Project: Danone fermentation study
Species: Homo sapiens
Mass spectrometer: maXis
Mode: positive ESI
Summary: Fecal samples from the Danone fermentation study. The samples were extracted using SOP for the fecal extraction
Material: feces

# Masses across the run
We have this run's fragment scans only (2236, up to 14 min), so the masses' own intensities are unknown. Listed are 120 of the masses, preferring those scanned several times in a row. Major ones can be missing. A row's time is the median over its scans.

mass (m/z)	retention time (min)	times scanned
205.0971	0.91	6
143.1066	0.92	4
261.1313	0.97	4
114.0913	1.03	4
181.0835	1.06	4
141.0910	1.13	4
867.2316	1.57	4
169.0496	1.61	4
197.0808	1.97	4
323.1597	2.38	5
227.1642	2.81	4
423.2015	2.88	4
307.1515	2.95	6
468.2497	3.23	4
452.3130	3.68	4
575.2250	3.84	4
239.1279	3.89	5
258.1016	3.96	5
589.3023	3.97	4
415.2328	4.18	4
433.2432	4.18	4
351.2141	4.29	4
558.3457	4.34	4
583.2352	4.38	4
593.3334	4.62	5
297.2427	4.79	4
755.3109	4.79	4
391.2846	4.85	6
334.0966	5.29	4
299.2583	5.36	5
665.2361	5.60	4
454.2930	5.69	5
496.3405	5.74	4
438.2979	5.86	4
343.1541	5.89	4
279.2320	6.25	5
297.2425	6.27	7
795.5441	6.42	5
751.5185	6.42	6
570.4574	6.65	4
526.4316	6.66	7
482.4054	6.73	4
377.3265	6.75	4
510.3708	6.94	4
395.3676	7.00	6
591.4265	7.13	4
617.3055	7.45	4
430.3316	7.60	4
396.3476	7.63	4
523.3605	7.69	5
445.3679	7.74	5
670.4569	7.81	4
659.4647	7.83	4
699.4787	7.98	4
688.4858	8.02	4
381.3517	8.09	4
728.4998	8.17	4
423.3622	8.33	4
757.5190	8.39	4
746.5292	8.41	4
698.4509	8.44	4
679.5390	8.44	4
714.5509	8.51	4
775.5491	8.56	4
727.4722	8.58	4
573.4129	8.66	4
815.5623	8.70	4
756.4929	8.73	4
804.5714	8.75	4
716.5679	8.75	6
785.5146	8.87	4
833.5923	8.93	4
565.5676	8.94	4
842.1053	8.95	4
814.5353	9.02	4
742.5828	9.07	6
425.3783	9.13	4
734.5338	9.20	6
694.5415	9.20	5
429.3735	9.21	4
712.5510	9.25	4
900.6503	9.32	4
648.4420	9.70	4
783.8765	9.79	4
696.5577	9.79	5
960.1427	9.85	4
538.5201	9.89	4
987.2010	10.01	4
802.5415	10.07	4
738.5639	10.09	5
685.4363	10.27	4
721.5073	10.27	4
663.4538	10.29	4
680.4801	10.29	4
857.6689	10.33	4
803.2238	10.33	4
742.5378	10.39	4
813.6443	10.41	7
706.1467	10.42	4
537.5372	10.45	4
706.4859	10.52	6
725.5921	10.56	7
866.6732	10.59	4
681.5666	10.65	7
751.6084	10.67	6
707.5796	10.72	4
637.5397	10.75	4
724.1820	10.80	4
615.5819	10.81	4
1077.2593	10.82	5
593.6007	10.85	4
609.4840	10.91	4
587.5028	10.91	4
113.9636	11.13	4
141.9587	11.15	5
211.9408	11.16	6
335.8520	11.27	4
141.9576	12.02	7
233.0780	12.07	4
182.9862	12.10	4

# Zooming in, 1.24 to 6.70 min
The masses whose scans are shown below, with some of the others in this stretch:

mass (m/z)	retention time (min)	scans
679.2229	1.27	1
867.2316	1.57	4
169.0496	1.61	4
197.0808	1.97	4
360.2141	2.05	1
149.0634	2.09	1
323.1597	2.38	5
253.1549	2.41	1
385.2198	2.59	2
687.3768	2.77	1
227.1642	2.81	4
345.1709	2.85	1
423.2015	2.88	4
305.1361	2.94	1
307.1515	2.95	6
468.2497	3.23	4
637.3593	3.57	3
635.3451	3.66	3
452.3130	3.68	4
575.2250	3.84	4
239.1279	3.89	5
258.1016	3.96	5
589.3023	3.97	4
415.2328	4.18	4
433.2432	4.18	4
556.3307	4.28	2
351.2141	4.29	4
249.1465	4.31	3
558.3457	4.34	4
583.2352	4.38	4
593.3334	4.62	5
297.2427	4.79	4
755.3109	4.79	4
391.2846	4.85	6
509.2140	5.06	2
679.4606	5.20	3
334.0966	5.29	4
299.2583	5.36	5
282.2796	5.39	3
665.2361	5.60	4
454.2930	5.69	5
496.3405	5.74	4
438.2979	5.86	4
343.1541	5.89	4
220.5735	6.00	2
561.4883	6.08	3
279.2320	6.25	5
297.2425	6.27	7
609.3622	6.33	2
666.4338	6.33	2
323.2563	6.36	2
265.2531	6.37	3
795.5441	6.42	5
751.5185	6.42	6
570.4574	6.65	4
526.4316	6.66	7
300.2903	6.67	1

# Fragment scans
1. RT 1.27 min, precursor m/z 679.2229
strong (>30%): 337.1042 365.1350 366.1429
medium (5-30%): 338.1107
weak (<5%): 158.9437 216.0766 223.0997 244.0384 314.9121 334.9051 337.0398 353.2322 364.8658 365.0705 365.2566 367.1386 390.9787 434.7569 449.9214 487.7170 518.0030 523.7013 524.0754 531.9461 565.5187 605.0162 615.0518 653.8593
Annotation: Ion formula probably C30H40NaO16+. A better scan would help confirm this.
Annotated peaks:
- 366.1429 C20H23NaO5+•
- 365.1350 C20H22NaO5+
- 337.1042 C18H18NaO5+

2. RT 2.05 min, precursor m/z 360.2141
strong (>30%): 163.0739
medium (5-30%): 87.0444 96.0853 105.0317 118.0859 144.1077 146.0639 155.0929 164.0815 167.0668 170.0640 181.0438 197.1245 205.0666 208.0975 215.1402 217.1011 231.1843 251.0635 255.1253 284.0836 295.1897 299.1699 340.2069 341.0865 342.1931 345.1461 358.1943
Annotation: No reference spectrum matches. Formula: undetermined. Fragments with one fitting formula: 118.0859 C5H12NO2+, 87.0444 C4H7O2+.

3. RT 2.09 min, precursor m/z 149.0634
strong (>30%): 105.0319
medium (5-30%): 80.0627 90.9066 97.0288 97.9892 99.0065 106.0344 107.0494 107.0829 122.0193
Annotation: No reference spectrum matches. Formula: undetermined.

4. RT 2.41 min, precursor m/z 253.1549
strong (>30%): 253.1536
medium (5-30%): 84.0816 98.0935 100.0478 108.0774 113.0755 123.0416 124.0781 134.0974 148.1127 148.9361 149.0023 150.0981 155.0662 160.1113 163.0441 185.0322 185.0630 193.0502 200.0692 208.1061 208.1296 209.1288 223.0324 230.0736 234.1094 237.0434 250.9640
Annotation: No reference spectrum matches. Formula: undetermined. Fragments with one fitting formula: 160.1113 C11H14N+, 148.1127 C10H14N+, 84.0816 C5H10N+.

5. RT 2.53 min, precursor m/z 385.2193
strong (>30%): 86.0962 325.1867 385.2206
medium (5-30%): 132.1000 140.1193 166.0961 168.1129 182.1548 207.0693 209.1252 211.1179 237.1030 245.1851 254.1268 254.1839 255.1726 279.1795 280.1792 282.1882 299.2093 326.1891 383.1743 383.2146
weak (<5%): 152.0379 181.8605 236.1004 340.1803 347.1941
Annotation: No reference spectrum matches. Formula: undetermined. Fragments with one fitting formula: 168.1129 C8H14N3O+, 86.0962 C5H12N+.

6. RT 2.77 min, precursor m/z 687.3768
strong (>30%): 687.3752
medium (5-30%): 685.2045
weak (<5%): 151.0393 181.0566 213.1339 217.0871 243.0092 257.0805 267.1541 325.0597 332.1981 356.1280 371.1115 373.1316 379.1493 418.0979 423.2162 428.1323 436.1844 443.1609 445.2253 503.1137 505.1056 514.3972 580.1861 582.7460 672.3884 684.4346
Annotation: Ion formula probably C29H60NaO16+. This ion alone may not settle the call.

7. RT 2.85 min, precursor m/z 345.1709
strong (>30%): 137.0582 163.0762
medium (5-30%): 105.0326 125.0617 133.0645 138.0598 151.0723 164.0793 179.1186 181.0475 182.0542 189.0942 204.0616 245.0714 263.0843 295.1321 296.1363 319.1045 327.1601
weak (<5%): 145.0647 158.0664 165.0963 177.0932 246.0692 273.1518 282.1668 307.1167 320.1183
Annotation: Ion formula C20H25O5+; adduct and structure open. A better scan would help confirm this.
Ranked candidates:
- Secoisolariciresinol, COc1cc(CC(CO)C(CO)Cc2ccc(O)c(OC)c2)ccc1O as [M+H-H2O]+: 0.23
- 3,4-Divanillyltetrahydrofuran, COc1cc(CC2COCC2Cc2ccc(O)c(OC)c2)ccc1O as [M+H]+: 0.07
- other: 0.70
Annotated peaks:
- 327.1601 C20H23O4+ (H2O lost)
- 295.1321 C19H19O3+
- 163.0762 C10H11O2+ (C10H14O3 lost)
- 145.0647 C10H9O+
- 133.0645 C9H9O+
- 105.0326 C7H5O+

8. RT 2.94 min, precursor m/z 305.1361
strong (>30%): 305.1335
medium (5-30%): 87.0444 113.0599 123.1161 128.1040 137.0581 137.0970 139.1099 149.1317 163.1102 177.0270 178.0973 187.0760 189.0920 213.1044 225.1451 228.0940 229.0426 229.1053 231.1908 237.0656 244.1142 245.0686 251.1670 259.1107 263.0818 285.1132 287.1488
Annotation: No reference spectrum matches. Formula: undetermined. Fragments with one fitting formula: 149.1317 C11H17+, 137.0970 C9H13O+, 123.1161 C9H15+, 113.0599 C6H9O2+, 87.0444 C4H7O2+.

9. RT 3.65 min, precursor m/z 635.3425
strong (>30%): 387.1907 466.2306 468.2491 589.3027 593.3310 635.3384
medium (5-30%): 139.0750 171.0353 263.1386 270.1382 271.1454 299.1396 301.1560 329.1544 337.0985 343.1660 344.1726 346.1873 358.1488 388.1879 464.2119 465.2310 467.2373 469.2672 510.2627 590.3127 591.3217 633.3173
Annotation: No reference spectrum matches. Formula: undetermined. Neutral losses: C2H2O to 593.3310, C2H6O to 589.3027.

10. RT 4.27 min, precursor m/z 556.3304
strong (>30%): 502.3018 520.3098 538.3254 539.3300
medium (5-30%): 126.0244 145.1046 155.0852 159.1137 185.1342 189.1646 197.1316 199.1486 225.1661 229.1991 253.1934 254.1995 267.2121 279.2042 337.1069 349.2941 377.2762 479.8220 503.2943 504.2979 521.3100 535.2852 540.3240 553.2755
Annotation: Ion formula C29H50NO7S+; adduct and structure open.

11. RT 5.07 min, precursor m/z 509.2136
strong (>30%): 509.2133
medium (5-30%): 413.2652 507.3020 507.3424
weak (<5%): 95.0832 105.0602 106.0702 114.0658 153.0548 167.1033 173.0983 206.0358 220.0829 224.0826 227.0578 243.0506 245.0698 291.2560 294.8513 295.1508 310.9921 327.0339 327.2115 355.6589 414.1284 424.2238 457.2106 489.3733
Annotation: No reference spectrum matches. Formula: undetermined. Fragments with one fitting formula: 153.0548 C8H9O3+, 114.0658 C4H8N3O+.

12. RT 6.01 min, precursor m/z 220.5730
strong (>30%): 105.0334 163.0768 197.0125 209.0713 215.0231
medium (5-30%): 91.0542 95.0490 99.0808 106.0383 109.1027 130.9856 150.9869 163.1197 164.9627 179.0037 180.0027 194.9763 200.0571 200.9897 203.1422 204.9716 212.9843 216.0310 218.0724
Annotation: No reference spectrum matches. Formula: undetermined.

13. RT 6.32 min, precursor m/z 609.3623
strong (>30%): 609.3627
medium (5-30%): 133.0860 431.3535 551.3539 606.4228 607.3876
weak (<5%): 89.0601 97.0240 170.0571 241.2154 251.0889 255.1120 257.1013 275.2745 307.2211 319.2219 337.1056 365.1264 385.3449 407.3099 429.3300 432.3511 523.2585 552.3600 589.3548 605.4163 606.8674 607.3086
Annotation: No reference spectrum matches. Formula: undetermined. Fragments with one fitting formula: 133.0860 C6H13O3+, 89.0601 C4H9O2+.

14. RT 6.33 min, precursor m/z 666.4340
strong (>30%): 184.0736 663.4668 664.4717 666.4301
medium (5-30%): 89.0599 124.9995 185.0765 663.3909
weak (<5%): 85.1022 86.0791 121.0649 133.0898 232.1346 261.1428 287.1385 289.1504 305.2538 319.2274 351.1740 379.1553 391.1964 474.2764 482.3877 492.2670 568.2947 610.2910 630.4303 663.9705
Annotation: Ion formula C33H65NO10P+; adduct and structure open. A better scan would help confirm this.

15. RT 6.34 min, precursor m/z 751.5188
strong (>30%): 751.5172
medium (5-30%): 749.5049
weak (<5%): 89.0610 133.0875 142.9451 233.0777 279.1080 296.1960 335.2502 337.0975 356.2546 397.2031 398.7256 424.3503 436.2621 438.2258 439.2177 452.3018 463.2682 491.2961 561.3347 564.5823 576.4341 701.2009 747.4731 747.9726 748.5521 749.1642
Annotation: Ion formula probably C37H76NaO13+. This ion alone may not settle the call.

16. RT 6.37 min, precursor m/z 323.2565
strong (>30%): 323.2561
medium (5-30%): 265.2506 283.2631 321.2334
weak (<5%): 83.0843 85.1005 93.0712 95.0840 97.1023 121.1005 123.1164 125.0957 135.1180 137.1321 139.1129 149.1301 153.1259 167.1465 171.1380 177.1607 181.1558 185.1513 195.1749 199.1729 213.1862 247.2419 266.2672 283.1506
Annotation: Ion formula probably C18H36NaO3+.
Annotated peaks:
- 323.2561 C18H36NaO3+ (precursor)
- 283.2631 C18H35O2+ (HNaO lost)
- 265.2506 C16H34NaO+ (C2H2O2 lost)
- 247.2419 C18H31+
- 213.1862 C13H25O2+ (C5H11NaO lost)
- 195.1749 C13H23O+
- 181.1558 C10H22NaO+ (C8H14O2 lost)
- 171.1380 C10H19O2+ (C8H17NaO lost)
- 153.1259 C8H18NaO+ (C10H18O2 lost)
- 137.1321 C10H17+
- 125.0957 C8H13O+
- 123.1164 C9H15+
- 121.1005 C9H13+
- 85.1005 C6H13+

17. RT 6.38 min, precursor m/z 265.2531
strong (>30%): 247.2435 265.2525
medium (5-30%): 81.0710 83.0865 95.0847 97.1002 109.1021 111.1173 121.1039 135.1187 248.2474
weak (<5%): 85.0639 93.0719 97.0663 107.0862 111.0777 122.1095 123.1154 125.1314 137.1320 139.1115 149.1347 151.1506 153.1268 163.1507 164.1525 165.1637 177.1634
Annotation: Ion formula C18H33O+; adduct and structure open. A better scan would help confirm this.

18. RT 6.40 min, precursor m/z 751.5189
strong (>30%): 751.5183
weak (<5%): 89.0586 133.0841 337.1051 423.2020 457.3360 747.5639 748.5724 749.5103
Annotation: Ion formula C37H76NaO13+; adduct and structure open. This ion alone may not settle the call.

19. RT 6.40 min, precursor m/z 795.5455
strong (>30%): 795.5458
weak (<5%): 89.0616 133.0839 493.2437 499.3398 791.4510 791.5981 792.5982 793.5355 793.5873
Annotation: Ion formula probably C39H80NaO14+. This ion alone may not settle the call.

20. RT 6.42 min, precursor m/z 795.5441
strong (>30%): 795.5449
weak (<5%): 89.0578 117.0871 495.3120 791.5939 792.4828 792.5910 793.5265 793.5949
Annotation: Ion formula probably C39H80NaO14+. This ion alone may not settle the call.

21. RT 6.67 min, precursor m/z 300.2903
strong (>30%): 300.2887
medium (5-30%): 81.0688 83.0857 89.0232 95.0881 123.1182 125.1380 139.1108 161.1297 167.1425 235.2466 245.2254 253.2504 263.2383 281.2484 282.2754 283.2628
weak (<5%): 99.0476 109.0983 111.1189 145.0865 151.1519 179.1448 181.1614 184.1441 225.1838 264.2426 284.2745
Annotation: Ion formula C18H38NO2+; adduct and structure open.

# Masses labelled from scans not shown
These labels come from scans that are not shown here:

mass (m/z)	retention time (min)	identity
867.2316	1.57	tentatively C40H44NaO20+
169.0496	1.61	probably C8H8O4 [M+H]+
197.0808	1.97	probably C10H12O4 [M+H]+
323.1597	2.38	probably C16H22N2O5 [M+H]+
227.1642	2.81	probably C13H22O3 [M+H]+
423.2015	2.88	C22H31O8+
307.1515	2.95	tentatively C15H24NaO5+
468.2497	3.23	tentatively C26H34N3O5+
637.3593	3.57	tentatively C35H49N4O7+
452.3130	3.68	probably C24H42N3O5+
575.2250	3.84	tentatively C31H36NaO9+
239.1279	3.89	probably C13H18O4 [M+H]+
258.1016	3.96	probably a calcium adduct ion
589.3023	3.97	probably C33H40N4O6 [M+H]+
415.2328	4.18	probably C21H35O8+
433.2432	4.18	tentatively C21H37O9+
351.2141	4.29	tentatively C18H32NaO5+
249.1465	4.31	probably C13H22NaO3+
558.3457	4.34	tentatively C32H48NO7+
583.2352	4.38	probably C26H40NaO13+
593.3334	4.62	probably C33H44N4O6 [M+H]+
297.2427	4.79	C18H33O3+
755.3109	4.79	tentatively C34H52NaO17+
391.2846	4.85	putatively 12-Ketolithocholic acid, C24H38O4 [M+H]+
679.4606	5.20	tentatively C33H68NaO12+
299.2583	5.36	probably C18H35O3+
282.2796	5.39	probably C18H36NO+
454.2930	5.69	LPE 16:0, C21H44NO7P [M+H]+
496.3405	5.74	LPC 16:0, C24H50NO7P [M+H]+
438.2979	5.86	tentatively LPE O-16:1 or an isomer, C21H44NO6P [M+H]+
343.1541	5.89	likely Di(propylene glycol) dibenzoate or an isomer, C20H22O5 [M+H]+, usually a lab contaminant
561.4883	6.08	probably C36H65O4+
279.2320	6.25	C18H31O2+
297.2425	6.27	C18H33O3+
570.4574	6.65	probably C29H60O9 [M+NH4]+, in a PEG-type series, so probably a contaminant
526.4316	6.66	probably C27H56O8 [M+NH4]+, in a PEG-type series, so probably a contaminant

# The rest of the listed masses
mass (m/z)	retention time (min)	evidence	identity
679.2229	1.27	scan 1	tentatively C30H40NaO16+
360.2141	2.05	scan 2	unknown
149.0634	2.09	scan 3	unknown
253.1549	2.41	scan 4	unknown
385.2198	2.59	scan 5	unknown
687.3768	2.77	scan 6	tentatively C29H60NaO16+
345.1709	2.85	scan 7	probably C20H25O5+
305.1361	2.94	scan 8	unknown
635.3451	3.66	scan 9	unknown
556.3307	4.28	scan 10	probably C29H50NO7S+
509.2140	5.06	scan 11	unknown
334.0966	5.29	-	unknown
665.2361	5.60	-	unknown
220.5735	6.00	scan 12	unknown
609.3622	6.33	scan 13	unknown
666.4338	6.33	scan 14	probably C33H65NO10P+
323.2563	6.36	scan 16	tentatively C18H36NaO3+
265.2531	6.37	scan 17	probably C18H33O+
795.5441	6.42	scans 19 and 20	tentatively C39H80NaO14+
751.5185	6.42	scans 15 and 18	tentatively C37H76NaO13+
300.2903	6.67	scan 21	probably C18H38NO2+